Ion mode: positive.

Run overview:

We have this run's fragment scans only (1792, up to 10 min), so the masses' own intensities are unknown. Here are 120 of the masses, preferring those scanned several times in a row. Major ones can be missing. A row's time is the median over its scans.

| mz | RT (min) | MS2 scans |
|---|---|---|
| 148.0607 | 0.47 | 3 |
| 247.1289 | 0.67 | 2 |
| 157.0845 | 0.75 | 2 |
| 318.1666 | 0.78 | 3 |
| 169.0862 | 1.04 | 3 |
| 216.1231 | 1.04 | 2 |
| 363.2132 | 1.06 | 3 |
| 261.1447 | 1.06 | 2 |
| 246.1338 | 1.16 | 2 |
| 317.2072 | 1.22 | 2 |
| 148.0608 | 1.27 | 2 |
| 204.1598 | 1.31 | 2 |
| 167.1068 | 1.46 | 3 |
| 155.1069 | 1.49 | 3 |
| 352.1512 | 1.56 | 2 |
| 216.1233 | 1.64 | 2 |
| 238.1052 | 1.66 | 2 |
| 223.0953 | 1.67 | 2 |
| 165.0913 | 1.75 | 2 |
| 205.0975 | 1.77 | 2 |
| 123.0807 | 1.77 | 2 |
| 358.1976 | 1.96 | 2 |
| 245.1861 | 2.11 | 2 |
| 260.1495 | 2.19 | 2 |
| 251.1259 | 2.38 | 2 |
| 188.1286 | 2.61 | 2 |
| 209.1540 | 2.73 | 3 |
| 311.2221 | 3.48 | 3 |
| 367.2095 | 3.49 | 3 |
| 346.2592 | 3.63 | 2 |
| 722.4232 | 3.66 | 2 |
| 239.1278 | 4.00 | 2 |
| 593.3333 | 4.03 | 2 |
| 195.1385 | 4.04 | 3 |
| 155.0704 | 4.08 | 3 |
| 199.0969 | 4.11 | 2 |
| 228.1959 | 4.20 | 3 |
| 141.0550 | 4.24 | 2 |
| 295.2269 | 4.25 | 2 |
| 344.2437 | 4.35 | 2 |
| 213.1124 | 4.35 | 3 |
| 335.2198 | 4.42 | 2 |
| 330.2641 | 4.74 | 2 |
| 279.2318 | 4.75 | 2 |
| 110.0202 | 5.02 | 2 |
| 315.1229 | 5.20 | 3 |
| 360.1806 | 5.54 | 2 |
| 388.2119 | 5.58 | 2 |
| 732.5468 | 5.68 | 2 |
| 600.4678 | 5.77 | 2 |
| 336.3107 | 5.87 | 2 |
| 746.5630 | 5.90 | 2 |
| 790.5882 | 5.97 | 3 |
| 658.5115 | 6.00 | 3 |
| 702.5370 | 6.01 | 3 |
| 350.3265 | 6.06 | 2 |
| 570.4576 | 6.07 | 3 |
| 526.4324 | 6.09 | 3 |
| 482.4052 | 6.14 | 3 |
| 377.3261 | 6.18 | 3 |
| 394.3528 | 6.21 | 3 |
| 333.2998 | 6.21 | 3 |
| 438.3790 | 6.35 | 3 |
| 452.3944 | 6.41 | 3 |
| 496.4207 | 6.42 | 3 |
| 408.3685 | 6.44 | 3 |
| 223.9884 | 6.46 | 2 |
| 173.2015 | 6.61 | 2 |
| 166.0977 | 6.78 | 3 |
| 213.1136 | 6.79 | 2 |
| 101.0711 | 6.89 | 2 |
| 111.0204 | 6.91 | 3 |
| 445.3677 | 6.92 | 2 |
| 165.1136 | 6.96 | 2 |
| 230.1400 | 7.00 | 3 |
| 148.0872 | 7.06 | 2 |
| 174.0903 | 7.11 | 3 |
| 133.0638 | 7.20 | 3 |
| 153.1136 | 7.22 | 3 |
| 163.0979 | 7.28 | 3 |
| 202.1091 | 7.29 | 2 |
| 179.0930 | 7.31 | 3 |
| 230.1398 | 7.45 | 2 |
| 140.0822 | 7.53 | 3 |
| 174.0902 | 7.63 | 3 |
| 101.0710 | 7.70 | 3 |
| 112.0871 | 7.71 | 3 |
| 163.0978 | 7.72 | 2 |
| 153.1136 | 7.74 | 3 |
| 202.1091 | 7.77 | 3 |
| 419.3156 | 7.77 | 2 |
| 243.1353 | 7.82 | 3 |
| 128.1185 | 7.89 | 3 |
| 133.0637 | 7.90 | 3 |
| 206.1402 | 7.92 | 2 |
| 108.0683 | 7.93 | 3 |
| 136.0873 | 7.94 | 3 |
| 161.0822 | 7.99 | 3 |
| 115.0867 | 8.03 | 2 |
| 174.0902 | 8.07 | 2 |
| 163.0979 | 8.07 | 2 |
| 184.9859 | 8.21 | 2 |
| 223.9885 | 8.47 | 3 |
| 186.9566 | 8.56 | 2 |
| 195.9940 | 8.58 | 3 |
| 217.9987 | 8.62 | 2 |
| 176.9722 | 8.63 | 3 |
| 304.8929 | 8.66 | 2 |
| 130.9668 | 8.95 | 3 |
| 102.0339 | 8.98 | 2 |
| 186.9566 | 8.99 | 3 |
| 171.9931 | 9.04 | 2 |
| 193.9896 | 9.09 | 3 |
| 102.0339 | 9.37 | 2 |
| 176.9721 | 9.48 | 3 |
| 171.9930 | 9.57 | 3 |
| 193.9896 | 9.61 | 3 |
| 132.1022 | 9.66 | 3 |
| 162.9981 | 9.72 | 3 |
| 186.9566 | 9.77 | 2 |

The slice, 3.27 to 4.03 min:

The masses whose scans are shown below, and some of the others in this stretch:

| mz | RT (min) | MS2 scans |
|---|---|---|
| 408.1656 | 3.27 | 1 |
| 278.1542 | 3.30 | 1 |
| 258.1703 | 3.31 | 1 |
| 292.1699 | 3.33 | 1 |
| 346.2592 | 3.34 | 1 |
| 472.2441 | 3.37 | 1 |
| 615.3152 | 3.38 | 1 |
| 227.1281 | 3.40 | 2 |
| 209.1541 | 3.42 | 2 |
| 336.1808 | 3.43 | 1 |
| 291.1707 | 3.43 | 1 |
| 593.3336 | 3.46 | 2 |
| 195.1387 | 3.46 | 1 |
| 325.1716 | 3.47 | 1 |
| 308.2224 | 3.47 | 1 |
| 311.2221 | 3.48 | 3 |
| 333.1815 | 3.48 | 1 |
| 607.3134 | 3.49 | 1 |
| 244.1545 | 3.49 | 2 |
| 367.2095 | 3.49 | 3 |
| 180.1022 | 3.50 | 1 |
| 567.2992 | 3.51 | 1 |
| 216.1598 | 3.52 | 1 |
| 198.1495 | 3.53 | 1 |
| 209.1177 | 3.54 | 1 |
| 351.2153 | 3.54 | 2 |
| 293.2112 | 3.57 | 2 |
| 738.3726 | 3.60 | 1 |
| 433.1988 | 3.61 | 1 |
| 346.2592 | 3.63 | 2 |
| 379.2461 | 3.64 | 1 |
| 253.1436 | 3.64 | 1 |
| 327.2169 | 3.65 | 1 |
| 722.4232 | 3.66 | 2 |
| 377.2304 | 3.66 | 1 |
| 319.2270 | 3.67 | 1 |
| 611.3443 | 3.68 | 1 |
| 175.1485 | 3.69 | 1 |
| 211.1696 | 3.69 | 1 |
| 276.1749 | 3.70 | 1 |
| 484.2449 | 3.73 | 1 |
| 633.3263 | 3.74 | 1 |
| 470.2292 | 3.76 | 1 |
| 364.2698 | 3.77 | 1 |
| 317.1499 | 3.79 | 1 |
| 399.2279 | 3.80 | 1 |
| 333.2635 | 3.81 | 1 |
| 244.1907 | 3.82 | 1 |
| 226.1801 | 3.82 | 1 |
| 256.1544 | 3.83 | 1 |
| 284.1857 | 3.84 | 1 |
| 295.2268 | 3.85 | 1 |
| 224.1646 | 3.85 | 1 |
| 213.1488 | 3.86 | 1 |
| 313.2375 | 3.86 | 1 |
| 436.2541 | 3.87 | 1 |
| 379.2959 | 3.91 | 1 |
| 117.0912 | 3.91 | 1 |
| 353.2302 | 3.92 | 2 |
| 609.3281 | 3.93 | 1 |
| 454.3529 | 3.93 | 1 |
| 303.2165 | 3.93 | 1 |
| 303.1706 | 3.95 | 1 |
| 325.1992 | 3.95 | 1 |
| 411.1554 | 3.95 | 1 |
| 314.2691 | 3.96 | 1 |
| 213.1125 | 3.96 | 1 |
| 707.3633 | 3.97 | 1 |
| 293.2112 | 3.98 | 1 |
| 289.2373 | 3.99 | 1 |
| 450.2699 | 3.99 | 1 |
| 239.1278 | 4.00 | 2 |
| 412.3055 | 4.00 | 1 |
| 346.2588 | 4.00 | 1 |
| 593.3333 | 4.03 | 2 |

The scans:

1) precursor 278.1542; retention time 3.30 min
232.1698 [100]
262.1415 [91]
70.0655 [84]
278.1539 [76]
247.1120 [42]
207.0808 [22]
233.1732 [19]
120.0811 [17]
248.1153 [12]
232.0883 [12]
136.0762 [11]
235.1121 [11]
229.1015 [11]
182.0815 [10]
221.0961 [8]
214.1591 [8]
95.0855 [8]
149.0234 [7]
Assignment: Tentative composition C19H20NO+. The call may need more than this one scan.

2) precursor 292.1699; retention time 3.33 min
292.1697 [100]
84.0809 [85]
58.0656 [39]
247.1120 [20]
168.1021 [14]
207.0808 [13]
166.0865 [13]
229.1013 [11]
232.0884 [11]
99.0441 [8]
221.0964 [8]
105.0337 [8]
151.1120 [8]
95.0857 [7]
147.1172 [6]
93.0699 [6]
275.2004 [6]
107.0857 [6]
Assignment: Ion C20H22NO+, likely [M+H]+ of C20H21NO; structure open.
Structure candidates for C20H21NO [M+H]+, most likely first:
  CN(C)CCC=C1c2ccccc2C=Cc2c(O)cccc21, p=15%
  CN(C)CCC=C1c2ccccc2C=Cc2ccc(O)cc21, p=5%
  CN(C)CCC=C1c2ccccc2C=Cc2cc(O)ccc21, p=3%
  none of these, p=77%
Assigned peaks:
  58.0656: C3H8N+
  84.0809: C5H10N+
  93.0699: C7H9+
  95.0857: C7H11+
  105.0337: C7H5O+
  107.0857: C8H11+
  147.1172: C11H15+
  151.1120: C10H15O+
  207.0808: C15H11O+ (loss of C5H11N)
  221.0964: C16H13O+ (loss of C4H9N)
  229.1013: C18H13+
  232.0884: C17H12O+•
  247.1120: C18H15O+ (loss of C2H7N)
  292.1697: C20H22NO+ precursor

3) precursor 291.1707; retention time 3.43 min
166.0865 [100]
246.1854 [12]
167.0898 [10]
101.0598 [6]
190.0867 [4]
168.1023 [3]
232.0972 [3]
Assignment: Tentative composition C16H23N2O3+.
Structure candidates for C16H22N2O3 [M+H]+, most likely first:
  3-[N-(cyclohexylcarbamoyl)anilino]propanoic acid, O=C(O)CCN(C(=O)NC1CCCCC1)c1ccccc1, p=7%
  3-[N-(cyclopentylmethylcarbamoyl)anilino]propanoic acid, O=C(O)CCN(C(=O)NCC1CCCC1)c1ccccc1, p=4%
  none of these, p=89%
Assigned peaks:
  101.0598: C5H9O2+
  166.0865: C9H12NO2+
  190.0867: C11H12NO2+

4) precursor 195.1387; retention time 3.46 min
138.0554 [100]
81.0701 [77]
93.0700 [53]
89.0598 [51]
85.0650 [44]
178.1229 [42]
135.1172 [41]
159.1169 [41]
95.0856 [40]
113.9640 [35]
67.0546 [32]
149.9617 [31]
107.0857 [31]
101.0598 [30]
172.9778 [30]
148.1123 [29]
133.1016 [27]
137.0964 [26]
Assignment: Tentative composition C12H19O2+. This scan alone may not settle the call.
Assigned peaks:
  67.0546: C5H7+
  81.0701: C6H9+
  85.0650: C5H9O+
  93.0700: C7H9+
  95.0856: C7H11+
  101.0598: C5H9O2+ (loss of C7H10)
  107.0857: C8H11+ (loss of C4H8O2)
  133.1016: C10H13+ (loss of C2H6O2)
  135.1172: C10H15+ (loss of C2H4O2)
  137.0964: C9H13O+ (loss of C3H6O)
  159.1169: C12H15+ (loss of 2 H2O)

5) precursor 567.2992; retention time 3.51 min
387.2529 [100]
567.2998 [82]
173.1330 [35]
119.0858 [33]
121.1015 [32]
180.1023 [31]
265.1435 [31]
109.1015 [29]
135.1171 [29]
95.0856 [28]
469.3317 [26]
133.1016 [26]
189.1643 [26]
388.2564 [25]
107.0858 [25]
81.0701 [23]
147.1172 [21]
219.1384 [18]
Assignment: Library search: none. Formula: undetermined. Fragments with one fitting formula: 173.1330 C13H17+, 147.1172 C11H15+, 135.1171 C10H15+, 133.1016 C10H13+, 121.1015 C9H13+, 119.0858 C9H11+, 109.1015 C8H13+, 107.0858 C8H11+, 95.0856 C7H11+, 81.0701 C6H9+.

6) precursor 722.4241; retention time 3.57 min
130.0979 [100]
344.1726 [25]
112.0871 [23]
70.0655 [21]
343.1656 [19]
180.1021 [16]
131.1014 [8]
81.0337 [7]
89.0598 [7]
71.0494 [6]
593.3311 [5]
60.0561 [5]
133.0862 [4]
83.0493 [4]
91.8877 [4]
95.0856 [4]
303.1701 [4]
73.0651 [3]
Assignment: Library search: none. Formula: undetermined. Fragments with one fitting formula: 130.0979 C5H12N3O+, 112.0871 C5H10N3+, 89.0598 C4H9O2+, 81.0337 C5H5O+, 71.0494 C4H7O+, 70.0655 C4H8N+.

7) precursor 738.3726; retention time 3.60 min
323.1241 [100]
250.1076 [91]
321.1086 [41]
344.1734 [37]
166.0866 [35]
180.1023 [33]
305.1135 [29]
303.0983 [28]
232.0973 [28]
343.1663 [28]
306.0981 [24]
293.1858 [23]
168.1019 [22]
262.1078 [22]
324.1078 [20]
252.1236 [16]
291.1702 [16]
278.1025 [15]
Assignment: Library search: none. Formula: undetermined. Fragments with one fitting formula: 166.0866 C9H12NO2+.

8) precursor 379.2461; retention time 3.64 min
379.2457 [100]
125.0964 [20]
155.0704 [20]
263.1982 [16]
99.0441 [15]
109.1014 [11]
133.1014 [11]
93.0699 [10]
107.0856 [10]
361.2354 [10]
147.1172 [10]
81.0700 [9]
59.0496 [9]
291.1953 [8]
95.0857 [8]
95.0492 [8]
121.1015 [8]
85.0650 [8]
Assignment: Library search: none. Formula: undetermined. Losses from the precursor: H2O to 361.2354. Fragments with one fitting formula: 155.0704 C8H11O3+, 147.1172 C11H15+, 133.1014 C10H13+, 125.0964 C8H13O+, 121.1015 C9H13+, 109.1014 C8H13+, 107.0856 C8H11+, 99.0441 C5H7O2+, 95.0857 C7H11+, 95.0492 C6H7O+, 93.0699 C7H9+, 85.0650 C5H9O+, 81.0700 C6H9+, 59.0496 C3H7O+.

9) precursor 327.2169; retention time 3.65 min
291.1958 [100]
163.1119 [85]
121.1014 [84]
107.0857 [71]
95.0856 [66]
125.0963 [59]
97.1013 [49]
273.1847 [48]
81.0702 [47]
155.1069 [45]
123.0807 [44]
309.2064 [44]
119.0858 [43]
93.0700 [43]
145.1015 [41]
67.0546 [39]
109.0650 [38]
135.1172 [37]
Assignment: Ion formula C18H31O5+; adduct and structure open.
Assigned peaks:
  67.0546: C5H7+
  81.0702: C6H9+
  93.0700: C7H9+
  95.0856: C7H11+
  97.1013: C7H13+
  107.0857: C8H11+
  109.0650: C7H9O+
  119.0858: C9H11+
  121.1014: C9H13+
  123.0807: C8H11O+
  125.0963: C8H13O+
  135.1172: C10H15+
  145.1015: C11H13+
  155.1069: C9H15O2+
  163.1119: C11H15O+
  273.1847: C18H25O2+ (loss of 3 H2O)
  291.1958: C18H27O3+ (loss of 2 H2O)
  309.2064: C18H29O4+ (loss of H2O)

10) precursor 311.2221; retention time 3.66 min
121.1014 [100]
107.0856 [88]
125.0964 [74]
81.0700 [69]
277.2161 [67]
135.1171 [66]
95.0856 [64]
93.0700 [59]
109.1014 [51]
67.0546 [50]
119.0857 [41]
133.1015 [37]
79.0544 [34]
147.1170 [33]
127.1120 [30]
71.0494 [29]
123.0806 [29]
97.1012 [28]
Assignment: Tentative composition C18H31O4+.
Assigned peaks:
  67.0546: C5H7+
  71.0494: C4H7O+
  79.0544: C6H7+
  81.0700: C6H9+
  93.0700: C7H9+
  95.0856: C7H11+
  97.1012: C7H13+
  107.0856: C8H11+
  109.1014: C8H13+
  119.0857: C9H11+
  121.1014: C9H13+
  123.0806: C8H11O+
  125.0964: C8H13O+
  127.1120: C8H15O+
  133.1015: C10H13+
  135.1171: C10H15+
  147.1170: C11H15+

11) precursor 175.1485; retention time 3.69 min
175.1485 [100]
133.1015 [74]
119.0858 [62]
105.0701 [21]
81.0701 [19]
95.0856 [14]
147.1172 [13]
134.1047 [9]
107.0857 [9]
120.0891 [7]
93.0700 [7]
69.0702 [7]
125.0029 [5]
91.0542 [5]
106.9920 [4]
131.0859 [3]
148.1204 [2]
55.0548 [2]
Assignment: Ion formula C13H19+; adduct and structure open.
Assigned peaks:
  69.0702: C5H9+
  81.0701: C6H9+ (loss of C7H10)
  91.0542: C7H7+ (loss of C6H12)
  93.0700: C7H9+ (loss of C6H10)
  95.0856: C7H11+ (loss of C6H8)
  105.0701: C8H9+ (loss of C5H10)
  107.0857: C8H11+ (loss of C5H8)
  119.0858: C9H11+ (loss of C4H8)
  133.1015: C10H13+ (loss of C3H6)
  147.1172: C11H15+ (loss of C2H4)
  175.1485: C13H19+ precursor

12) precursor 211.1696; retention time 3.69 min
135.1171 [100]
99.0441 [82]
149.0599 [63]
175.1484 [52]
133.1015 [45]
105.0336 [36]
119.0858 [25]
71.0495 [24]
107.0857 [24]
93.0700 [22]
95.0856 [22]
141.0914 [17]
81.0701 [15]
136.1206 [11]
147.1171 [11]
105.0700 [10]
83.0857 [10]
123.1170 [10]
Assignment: Ion C13H23O2+, likely [M+H]+ of C13H22O2; structure open.
Assigned peaks:
  71.0495: C4H7O+
  81.0701: C6H9+
  83.0857: C6H11+
  93.0700: C7H9+
  95.0856: C7H11+
  99.0441: C5H7O2+
  105.0700: C8H9+
  107.0857: C8H11+
  123.1170: C9H15+ (loss of C4H8O2)
  133.1015: C10H13+
  135.1171: C10H15+ (loss of C3H8O2)
  141.0914: C8H13O2+ (loss of C5H10)
  147.1171: C11H15+
  175.1484: C13H19+ (loss of 2 H2O)

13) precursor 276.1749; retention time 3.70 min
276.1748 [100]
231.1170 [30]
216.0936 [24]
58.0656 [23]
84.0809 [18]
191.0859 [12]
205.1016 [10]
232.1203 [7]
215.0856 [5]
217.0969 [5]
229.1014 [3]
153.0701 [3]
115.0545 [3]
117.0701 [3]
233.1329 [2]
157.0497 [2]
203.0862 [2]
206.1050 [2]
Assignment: [M+H]+ of C20H21N, probably cyclobenzaprine, CN(C)CCC=C1c2ccccc2C=Cc2ccccc21. Class: Dibenzocycloheptenes.
Structure candidates for C20H21N [M+H]+, most likely first:
  cyclobenzaprine, CN(C)CCC=C1c2ccccc2C=Cc2ccccc21, p=74%
  none of these, p=26%
Assigned peaks:
  58.0656: C3H8N+ dimethyliminium
  84.0809: C5H10N+
  115.0545: C9H7+
  117.0701: C9H9+
  153.0701: C12H9+
  191.0859: C15H11+ (loss of C5H11N)
  203.0862: C16H11+ (piece *C=C1c2ccccc2C=Cc2ccccc21)
  205.1016: C16H13+ (piece *C=C1c2ccccc2C=Cc2ccccc21)
  216.0936: C17H12+•
  231.1170: C18H15+ (loss of C2H7N)
  233.1329: C18H17+ (loss of C2H5N)
  276.1748: C20H22N+ precursor

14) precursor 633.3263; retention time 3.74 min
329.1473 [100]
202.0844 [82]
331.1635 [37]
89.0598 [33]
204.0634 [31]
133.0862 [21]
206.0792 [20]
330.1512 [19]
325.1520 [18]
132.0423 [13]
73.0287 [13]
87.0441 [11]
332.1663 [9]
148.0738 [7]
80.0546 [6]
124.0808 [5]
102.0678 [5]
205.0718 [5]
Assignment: Tentative composition C33H46N4NaO7+. Another ion of the same compound would help confirm this.
Assigned peaks:
  73.0287: C3H5O2+
  87.0441: C4H7O2+
  132.0423: C6H7NNaO+
  148.0738: C7H11NNaO+
  202.0844: C10H13NNaO2+
  204.0634: C9H11NNaO3+
  206.0792: C9H13NNaO3+
  329.1473: C16H22N2NaO4+
  331.1635: C16H24N2NaO4+

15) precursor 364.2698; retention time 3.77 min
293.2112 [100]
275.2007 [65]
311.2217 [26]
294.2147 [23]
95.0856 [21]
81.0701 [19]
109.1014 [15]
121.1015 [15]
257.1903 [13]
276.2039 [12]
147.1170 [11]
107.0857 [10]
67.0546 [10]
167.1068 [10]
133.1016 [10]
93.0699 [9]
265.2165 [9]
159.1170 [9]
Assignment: Ion C18H38NO6+, likely [M+NH4]+ of C18H34O6; structure open.
Structure candidates for C18H34O6 [M+NH4]+, most likely first:
  Phloionic acid, O=C(O)CCCCCCCC(O)C(O)CCCCCCCC(=O)O, p=46%
  none of these, p=54%
Assigned peaks:
  67.0546: C5H7+
  81.0701: C6H9+
  93.0699: C7H9+
  95.0856: C7H11+
  107.0857: C8H11+
  109.1014: C8H13+
  121.1015: C9H13+
  133.1016: C10H13+
  147.1170: C11H15+
  159.1170: C12H15+
  167.1068: C10H15O2+
  265.2165: C17H29O2+
  275.2007: C18H27O2+
  293.2112: C18H29O3+
  311.2217: C18H31O4+ (loss of 2 H2O + NH3)

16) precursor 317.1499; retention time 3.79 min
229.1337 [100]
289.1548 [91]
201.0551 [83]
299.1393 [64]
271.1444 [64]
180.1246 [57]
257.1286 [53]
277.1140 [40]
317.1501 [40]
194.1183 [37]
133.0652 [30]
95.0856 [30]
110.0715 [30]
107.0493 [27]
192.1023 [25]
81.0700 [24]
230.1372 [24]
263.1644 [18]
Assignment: Ion C17H21N2O4+, likely [M+H]+ of C17H20N2O4; structure open.
Assigned peaks:
  81.0700: C6H9+
  95.0856: C7H11+
  107.0493: C7H7O+
  133.0652: C9H9O+
  192.1023: C11H14NO2+
  194.1183: C11H16NO2+
  201.0551: C12H9O3+
  229.1337: C14H17N2O+ (loss of C3H4O3)
  257.1286: C15H17N2O2+ (loss of C2H4O2)
  271.1444: C16H19N2O2+ (loss of CH2O2)
  289.1548: C16H21N2O3+ (loss of CO)
  299.1393: C17H19N2O3+ (loss of H2O)
  317.1501: C17H21N2O4+ precursor

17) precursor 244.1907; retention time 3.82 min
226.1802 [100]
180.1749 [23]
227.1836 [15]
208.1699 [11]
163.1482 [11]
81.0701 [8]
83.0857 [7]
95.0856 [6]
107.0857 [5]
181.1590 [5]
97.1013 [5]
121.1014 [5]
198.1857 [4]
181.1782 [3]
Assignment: Ion C13H26NO3+, likely [M+H]+ of C13H25NO3; structure open.
Structure candidates for C13H25NO3 [M+H]+, most likely first:
  13-amino-13-oxotridecanoic acid, NC(=O)CCCCCCCCCCCC(=O)O (in silico), p=21%
  none of these, p=79%
Assigned peaks:
  81.0701: C6H9+
  83.0857: C6H11+
  95.0856: C7H11+
  97.1013: C7H13+
  107.0857: C8H11+
  121.1014: C9H13+
  163.1482: C12H19+
  180.1749: C12H22N+ (loss of CH2O2 + H2O)
  181.1590: C12H21O+ (loss of CH5NO2)
  198.1857: C12H24NO+ (loss of CH2O2)
  208.1699: C13H22NO+ (loss of 2 H2O)
  226.1802: C13H24NO2+ (loss of H2O)

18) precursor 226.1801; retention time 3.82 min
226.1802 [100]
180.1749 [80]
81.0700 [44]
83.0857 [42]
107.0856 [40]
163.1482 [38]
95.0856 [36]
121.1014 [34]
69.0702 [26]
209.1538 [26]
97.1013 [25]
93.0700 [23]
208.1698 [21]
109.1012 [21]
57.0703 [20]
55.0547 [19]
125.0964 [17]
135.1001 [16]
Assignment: Comes out with scan 17, and the two masses fit one molecule, C13H25NO3, as [M+H]+ there and [M+H-H2O]+ here. The ion is then C13H24NO2+.
Assigned peaks:
  55.0547: C4H7+
  57.0703: C4H9+
  69.0702: C5H9+
  81.0700: C6H9+
  83.0857: C6H11+
  93.0700: C7H9+
  95.0856: C7H11+
  97.1013: C7H13+
  107.0856: C8H11+
  109.1012: C8H13+
  121.1014: C9H13+
  125.0964: C8H13O+
  163.1482: C12H19+ (loss of CH5NO2)
  180.1749: C12H22N+ (loss of CH2O2)
  226.1802: C13H24NO2+ precursor

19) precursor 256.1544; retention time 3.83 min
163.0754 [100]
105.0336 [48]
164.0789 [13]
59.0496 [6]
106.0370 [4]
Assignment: Ion C13H22NO4+, likely [M+NH4]+ of C13H18O4; structure open. Class: Benzene and substituted derivatives.
Structure candidates for C13H18O4 [M+NH4]+, most likely first:
  1-(2-hydroxypropoxy)propan-2-yl benzoate, CC(O)COCC(C)OC(=O)c1ccccc1, p=13%
  1-(1-hydroxypropan-2-yloxy)propan-2-yl benzoate, CC(CO)OCC(C)OC(=O)c1ccccc1, p=10%
  2-(2-hydroxypropoxy)propyl benzoate, CC(O)COC(C)COC(=O)c1ccccc1, p=4%
  2-(1-hydroxypropan-2-yloxy)propyl benzoate, CC(CO)OC(C)COC(=O)c1ccccc1, p=3%
  none of these, p=70%
Assigned peaks:
  59.0496: C3H7O+
  105.0336: C7H5O+
  163.0754: C10H11O2+

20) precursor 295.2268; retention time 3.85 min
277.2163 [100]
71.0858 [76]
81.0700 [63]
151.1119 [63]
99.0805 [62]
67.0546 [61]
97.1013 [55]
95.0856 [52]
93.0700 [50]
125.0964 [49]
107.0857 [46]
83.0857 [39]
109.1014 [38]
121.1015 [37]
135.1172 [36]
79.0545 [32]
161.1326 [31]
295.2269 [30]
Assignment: Ion formula C18H31O3+; adduct and structure open.
Assigned peaks:
  67.0546: C5H7+
  71.0858: C5H11+
  79.0545: C6H7+
  81.0700: C6H9+
  83.0857: C6H11+
  93.0700: C7H9+
  95.0856: C7H11+
  97.1013: C7H13+
  99.0805: C6H11O+
  107.0857: C8H11+
  109.1014: C8H13+
  121.1015: C9H13+
  125.0964: C8H13O+
  135.1172: C10H15+
  151.1119: C10H15O+
  161.1326: C12H17+
  277.2163: C18H29O2+ (loss of H2O)
  295.2269: C18H31O3+ precursor

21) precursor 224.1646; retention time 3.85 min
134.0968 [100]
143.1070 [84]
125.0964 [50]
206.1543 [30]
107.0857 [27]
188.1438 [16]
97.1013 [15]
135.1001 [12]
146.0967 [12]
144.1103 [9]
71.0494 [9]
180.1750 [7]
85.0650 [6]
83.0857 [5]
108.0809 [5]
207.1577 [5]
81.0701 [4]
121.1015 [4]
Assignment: Ion formula C13H22NO2+; adduct and structure open.
Assigned peaks:
  71.0494: C4H7O+
  81.0701: C6H9+
  83.0857: C6H11+
  85.0650: C5H9O+
  97.1013: C7H13+
  107.0857: C8H11+
  108.0809: C7H10N+
  121.1015: C9H13+
  125.0964: C8H13O+ (loss of C5H9NO)
  134.0968: C9H12N+ (loss of C4H10O2)
  143.1070: C8H15O2+ (loss of C5H7N)
  146.0967: C10H12N+
  180.1750: C12H22N+ (loss of CO2)
  188.1438: C13H18N+ (loss of 2 H2O)
  206.1543: C13H20NO+ (loss of H2O)

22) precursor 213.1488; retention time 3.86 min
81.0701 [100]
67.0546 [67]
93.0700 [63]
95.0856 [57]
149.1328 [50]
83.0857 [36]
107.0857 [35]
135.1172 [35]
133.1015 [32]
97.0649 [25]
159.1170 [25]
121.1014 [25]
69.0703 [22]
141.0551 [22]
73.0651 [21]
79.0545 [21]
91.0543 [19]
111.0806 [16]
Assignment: Ion formula C12H21O3+; adduct and structure open.
Assigned peaks:
  67.0546: C5H7+
  69.0703: C5H9+
  73.0651: C4H9O+
  79.0545: C6H7+
  81.0701: C6H9+
  83.0857: C6H11+
  91.0543: C7H7+
  93.0700: C7H9+
  95.0856: C7H11+
  97.0649: C6H9O+
  107.0857: C8H11+
  111.0806: C7H11O+
  121.1014: C9H13+ (loss of C3H8O3)
  133.1015: C10H13+
  135.1172: C10H15+ (loss of C2H6O3)
  141.0551: C7H9O3+ (loss of C5H12)
  149.1328: C11H17+ (loss of CH2O2 + H2O)
  159.1170: C12H15+ (loss of 3 H2O)

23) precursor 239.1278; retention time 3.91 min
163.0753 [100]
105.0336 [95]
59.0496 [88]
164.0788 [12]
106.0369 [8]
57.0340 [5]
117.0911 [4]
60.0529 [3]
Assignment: Ion C13H19O4+, likely [M+H]+ of C13H18O4; structure open.
Structure candidates for C13H18O4 [M+H]+, most likely first:
  1-(1-hydroxypropan-2-yloxy)propan-2-yl benzoate, CC(CO)OCC(C)OC(=O)c1ccccc1, p=5%
  3-(3-hydroxypropoxy)propyl benzoate, O=C(OCCCOCCCO)c1ccccc1, p=4%
  1-(2-hydroxypropoxy)propan-2-yl benzoate, CC(O)COCC(C)OC(=O)c1ccccc1, p=3%
  none of these, p=88%
Assigned peaks:
  57.0340: C3H5O+
  59.0496: C3H7O+
  105.0336: C7H5O+
  117.0911: C6H13O2+
  163.0753: C10H11O2+ (loss of C3H8O2)

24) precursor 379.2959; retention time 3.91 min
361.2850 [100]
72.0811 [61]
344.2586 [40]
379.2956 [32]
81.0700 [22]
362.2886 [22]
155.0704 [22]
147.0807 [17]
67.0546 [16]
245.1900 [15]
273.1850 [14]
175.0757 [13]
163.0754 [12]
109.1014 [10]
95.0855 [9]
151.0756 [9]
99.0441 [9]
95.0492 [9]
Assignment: Ion C22H39N2O3+, likely [M+H]+ of C22H38N2O3; structure open.
Assigned peaks:
  67.0546: C5H7+
  72.0811: C4H10N+
  81.0700: C6H9+
  95.0492: C6H7O+
  95.0855: C7H11+
  99.0441: C5H7O2+
  109.1014: C8H13+
  147.0807: C10H11O+
  151.0756: C9H11O2+
  155.0704: C8H11O3+
  163.0754: C10H11O2+
  175.0757: C11H11O2+
  245.1900: C17H25O+
  344.2586: C22H34NO2+ (loss of H2O + NH3)
  361.2850: C22H37N2O2+ (loss of H2O)
  379.2956: C22H39N2O3+ precursor

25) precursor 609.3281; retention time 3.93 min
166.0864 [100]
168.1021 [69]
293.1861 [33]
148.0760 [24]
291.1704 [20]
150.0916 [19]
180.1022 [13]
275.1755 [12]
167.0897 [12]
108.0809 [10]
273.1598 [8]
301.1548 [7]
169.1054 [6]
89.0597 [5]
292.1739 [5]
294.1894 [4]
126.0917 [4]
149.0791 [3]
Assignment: Ion formula C33H45N4O7+; adduct and structure open.
Assigned peaks:
  108.0809: C7H10N+
  148.0760: C9H10NO+
  150.0916: C9H12NO+
  166.0864: C9H12NO2+
  168.1021: C9H14NO2+
  180.1022: C10H14NO2+
  273.1598: C16H21N2O2+
  275.1755: C16H23N2O2+
  291.1704: C16H23N2O3+
  293.1861: C16H25N2O3+
  301.1548: C17H21N2O3+

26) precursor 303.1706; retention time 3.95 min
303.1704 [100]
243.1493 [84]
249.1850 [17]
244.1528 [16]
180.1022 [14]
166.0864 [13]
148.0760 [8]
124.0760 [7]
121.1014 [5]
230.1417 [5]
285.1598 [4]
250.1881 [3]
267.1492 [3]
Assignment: Ion formula C17H23N2O3+; adduct and structure open.
Assigned peaks:
  121.1014: C9H13+
  124.0760: C7H10NO+
  148.0760: C9H10NO+
  166.0864: C9H12NO2+
  180.1022: C10H14NO2+
  243.1493: C15H19N2O+ (loss of C2H4O2)
  285.1598: C17H21N2O2+ (loss of H2O)
  303.1704: C17H23N2O3+ precursor

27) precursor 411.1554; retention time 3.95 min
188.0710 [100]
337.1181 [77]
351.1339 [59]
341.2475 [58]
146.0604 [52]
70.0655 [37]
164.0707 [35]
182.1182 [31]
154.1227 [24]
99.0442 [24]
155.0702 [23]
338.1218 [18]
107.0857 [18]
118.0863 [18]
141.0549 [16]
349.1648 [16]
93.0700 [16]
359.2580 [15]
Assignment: Ion formula C22H23N2O6+; adduct and structure open. This scan alone may not settle the call.
Assigned peaks:
  70.0655: C4H8N+
  93.0700: C7H9+
  99.0442: C5H7O2+
  107.0857: C8H11+
  118.0863: C5H12NO2+
  141.0549: C7H9O3+
  146.0604: C9H8NO+
  154.1227: C9H16NO+
  155.0702: C8H11O3+
  164.0707: C9H10NO2+
  182.1182: C10H16NO2+
  188.0710: C11H10NO2+
  337.1181: C19H17N2O4+ (loss of C3H6O2)
  351.1339: C20H19N2O4+ (loss of C2H4O2)

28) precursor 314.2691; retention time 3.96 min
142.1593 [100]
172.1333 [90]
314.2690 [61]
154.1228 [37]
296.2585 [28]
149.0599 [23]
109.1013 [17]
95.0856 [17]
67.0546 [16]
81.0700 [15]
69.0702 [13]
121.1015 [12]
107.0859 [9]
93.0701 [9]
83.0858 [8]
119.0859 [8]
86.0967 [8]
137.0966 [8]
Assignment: Ion formula C18H36NO3+; adduct and structure open.
Assigned peaks:
  67.0546: C5H7+
  69.0702: C5H9+
  81.0700: C6H9+
  83.0858: C6H11+
  86.0967: C5H12N+
  93.0701: C7H9+
  95.0856: C7H11+
  107.0859: C8H11+
  109.1013: C8H13+
  119.0859: C9H11+
  121.1015: C9H13+
  137.0966: C9H13O+
  142.1593: C9H20N+
  154.1228: C9H16NO+
  172.1333: C9H18NO2+
  296.2585: C18H34NO2+ (loss of H2O)
  314.2690: C18H36NO3+ precursor

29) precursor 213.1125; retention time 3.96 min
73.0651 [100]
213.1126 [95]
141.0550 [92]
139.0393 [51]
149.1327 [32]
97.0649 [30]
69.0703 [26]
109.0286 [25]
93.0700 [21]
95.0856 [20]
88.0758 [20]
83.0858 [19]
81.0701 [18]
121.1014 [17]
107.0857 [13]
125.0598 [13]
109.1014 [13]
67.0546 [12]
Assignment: Ion C11H17O4+, likely [M+H]+ of C11H16O4; structure open.
Assigned peaks:
  67.0546: C5H7+
  69.0703: C5H9+
  73.0651: C4H9O+
  81.0701: C6H9+
  83.0858: C6H11+
  93.0700: C7H9+
  95.0856: C7H11+
  97.0649: C6H9O+
  107.0857: C8H11+
  109.0286: C6H5O2+
  109.1014: C8H13+
  121.1014: C9H13+ (loss of C2H4O4)
  125.0598: C7H9O2+ (loss of C4H8O2)
  139.0393: C7H7O3+ (loss of C4H10O)
  141.0550: C7H9O3+ (loss of C4H8O)
  213.1126: C11H17O4+ precursor

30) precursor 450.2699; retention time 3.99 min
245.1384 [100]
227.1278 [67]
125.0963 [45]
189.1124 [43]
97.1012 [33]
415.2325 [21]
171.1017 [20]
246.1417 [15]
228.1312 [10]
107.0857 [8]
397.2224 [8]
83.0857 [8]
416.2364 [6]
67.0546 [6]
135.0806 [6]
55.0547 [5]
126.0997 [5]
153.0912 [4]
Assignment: Tentative composition C21H40NO9+.
Assigned peaks:
  55.0547: C4H7+
  67.0546: C5H7+
  83.0857: C6H11+
  97.1012: C7H13+
  107.0857: C8H11+
  125.0963: C8H13O+
  135.0806: C9H11O+
  153.0912: C9H13O2+
  171.1017: C9H15O3+
  189.1124: C9H17O4+
  227.1278: C12H19O4+
  245.1384: C12H21O5+
  397.2224: C21H33O7+ (loss of 2 H2O + NH3)
  415.2325: C21H35O8+ (loss of H2O + NH3)

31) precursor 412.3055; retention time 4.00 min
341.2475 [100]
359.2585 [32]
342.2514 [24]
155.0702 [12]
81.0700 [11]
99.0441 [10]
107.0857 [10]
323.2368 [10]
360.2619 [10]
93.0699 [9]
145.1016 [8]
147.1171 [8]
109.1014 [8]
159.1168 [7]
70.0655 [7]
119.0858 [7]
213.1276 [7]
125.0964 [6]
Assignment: Ion formula C23H42NO5+; adduct and structure open. Class: Steroids and steroid derivatives.
Assigned peaks:
  81.0700: C6H9+
  93.0699: C7H9+
  99.0441: C5H7O2+
  107.0857: C8H11+
  109.1014: C8H13+
  119.0858: C9H11+
  125.0964: C8H13O+
  145.1016: C11H13+
  147.1171: C11H15+
  155.0702: C8H11O3+
  159.1168: C12H15+
  213.1276: C15H17O+
  323.2368: C23H31O+
  341.2475: C23H33O2+
  359.2585: C23H35O3+ (loss of 2 H2O + NH3)

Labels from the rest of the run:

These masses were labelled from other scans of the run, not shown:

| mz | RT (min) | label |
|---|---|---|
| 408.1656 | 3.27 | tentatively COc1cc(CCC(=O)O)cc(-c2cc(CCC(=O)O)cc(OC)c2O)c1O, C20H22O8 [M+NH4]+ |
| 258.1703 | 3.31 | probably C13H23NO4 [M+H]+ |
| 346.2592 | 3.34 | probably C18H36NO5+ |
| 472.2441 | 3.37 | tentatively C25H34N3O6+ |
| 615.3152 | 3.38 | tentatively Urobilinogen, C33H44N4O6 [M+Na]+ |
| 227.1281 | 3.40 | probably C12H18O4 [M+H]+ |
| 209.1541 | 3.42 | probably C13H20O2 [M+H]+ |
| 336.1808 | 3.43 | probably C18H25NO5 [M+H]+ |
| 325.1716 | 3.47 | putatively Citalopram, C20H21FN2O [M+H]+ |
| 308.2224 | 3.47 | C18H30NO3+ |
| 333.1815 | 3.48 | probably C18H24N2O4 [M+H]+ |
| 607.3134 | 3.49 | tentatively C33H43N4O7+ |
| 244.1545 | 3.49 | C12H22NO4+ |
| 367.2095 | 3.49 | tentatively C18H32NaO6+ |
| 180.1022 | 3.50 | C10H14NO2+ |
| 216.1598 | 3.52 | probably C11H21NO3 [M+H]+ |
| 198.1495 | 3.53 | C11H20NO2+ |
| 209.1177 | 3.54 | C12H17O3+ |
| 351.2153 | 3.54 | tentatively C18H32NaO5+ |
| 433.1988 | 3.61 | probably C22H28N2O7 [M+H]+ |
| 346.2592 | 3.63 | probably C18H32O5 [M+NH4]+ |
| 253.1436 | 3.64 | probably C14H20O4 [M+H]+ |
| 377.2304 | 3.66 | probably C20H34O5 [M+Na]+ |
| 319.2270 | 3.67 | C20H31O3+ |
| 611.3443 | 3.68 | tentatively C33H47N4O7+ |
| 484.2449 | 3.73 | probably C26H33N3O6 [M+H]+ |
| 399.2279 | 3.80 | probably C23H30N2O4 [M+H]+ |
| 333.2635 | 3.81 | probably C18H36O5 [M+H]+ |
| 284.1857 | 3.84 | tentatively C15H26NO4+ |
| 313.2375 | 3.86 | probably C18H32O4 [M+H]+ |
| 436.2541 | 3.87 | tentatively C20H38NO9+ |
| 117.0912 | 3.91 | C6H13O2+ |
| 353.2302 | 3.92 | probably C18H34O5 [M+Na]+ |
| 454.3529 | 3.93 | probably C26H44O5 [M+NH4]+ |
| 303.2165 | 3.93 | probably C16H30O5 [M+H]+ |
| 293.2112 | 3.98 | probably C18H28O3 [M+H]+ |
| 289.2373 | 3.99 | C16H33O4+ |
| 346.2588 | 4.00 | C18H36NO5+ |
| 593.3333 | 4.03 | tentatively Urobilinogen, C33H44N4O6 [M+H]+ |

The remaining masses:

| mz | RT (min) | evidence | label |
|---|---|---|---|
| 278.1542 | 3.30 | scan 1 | tentatively C19H20NO+ |
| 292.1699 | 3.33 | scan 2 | probably C20H21NO [M+H]+ |
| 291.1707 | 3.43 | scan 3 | tentatively C16H23N2O3+ |
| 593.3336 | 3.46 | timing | probably [M+H]+ of the molecule that gives 615.3152 (tentatively Urobilinogen) |
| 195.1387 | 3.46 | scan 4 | tentatively C12H19O2+ |
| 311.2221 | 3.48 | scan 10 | tentatively C18H31O4+ |
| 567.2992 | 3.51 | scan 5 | unassigned |
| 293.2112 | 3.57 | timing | probably [M+H-2H2O]+ of the molecule that gives 346.2592 (C18H32O5) |
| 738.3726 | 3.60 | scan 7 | unassigned |
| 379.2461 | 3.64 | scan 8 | unassigned |
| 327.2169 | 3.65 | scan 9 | C18H31O5+ |
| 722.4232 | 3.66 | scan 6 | unassigned |
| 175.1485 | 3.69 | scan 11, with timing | probably [M+H-2H2O]+ of the molecule that gives 211.1696 (C13H22O2) |
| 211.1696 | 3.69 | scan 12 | probably C13H22O2 [M+H]+ |
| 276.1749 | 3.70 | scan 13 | likely cyclobenzaprine, C20H21N [M+H]+ |
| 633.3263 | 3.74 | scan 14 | tentatively C33H46N4NaO7+ |
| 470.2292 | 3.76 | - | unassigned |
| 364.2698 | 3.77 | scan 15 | probably C18H34O6 [M+NH4]+ |
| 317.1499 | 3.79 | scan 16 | probably C17H20N2O4 [M+H]+ |
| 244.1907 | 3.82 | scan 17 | probably C13H25NO3 [M+H]+ |
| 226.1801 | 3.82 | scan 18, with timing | probably [M+H-H2O]+ of the molecule that gives 244.1907 (C13H25NO3) |
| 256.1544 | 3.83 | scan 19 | probably C13H18O4 [M+NH4]+ |
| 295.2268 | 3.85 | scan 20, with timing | probably [M+H-H2O]+ of the molecule that gives 313.2375 (C18H32O4) |
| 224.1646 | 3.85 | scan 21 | C13H22NO2+ |
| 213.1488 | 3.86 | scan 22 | C12H21O3+ |
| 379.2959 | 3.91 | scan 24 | probably C22H38N2O3 [M+H]+ |
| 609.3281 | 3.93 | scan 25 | C33H45N4O7+ |
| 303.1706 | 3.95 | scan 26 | C17H23N2O3+ |
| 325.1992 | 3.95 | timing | probably [M+Na]+ of the molecule that gives 303.2165 (C16H30O5) |
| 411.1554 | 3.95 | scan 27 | probably C22H23N2O6+ |
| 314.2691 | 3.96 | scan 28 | C18H36NO3+ |
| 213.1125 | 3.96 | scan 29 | probably C11H16O4 [M+H]+ |
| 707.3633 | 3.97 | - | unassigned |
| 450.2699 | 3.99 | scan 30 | tentatively C21H40NO9+ |
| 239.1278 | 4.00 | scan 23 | probably C13H18O4 [M+H]+ |
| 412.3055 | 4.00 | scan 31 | C23H42NO5+ |

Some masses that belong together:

- At 3.38 min, 2 masses probably come from one molecule, tentatively Urobilinogen (C33H44N4O6): 615.3152 [M+Na]+ and 593.3336 [M+H]+.
- At 3.63 min, 2 masses probably come from one molecule, C18H32O5: 346.2592 [M+NH4]+ and 293.2112 [M+H-2H2O]+.
- At 3.69 min, 2 masses probably come from one molecule, C13H22O2: 211.1696 [M+H]+ and 175.1485 [M+H-2H2O]+.
- At 3.82 min, 2 masses probably come from one molecule, C13H25NO3: 244.1907 [M+H]+ and 226.1801 [M+H-H2O]+.
- At 3.86 min, 2 masses probably come from one molecule, C18H32O4: 313.2375 [M+H]+ and 295.2268 [M+H-H2O]+.
- At 3.93 min, 2 masses probably come from one molecule, C16H30O5: 303.2165 [M+H]+ and 325.1992 [M+Na]+.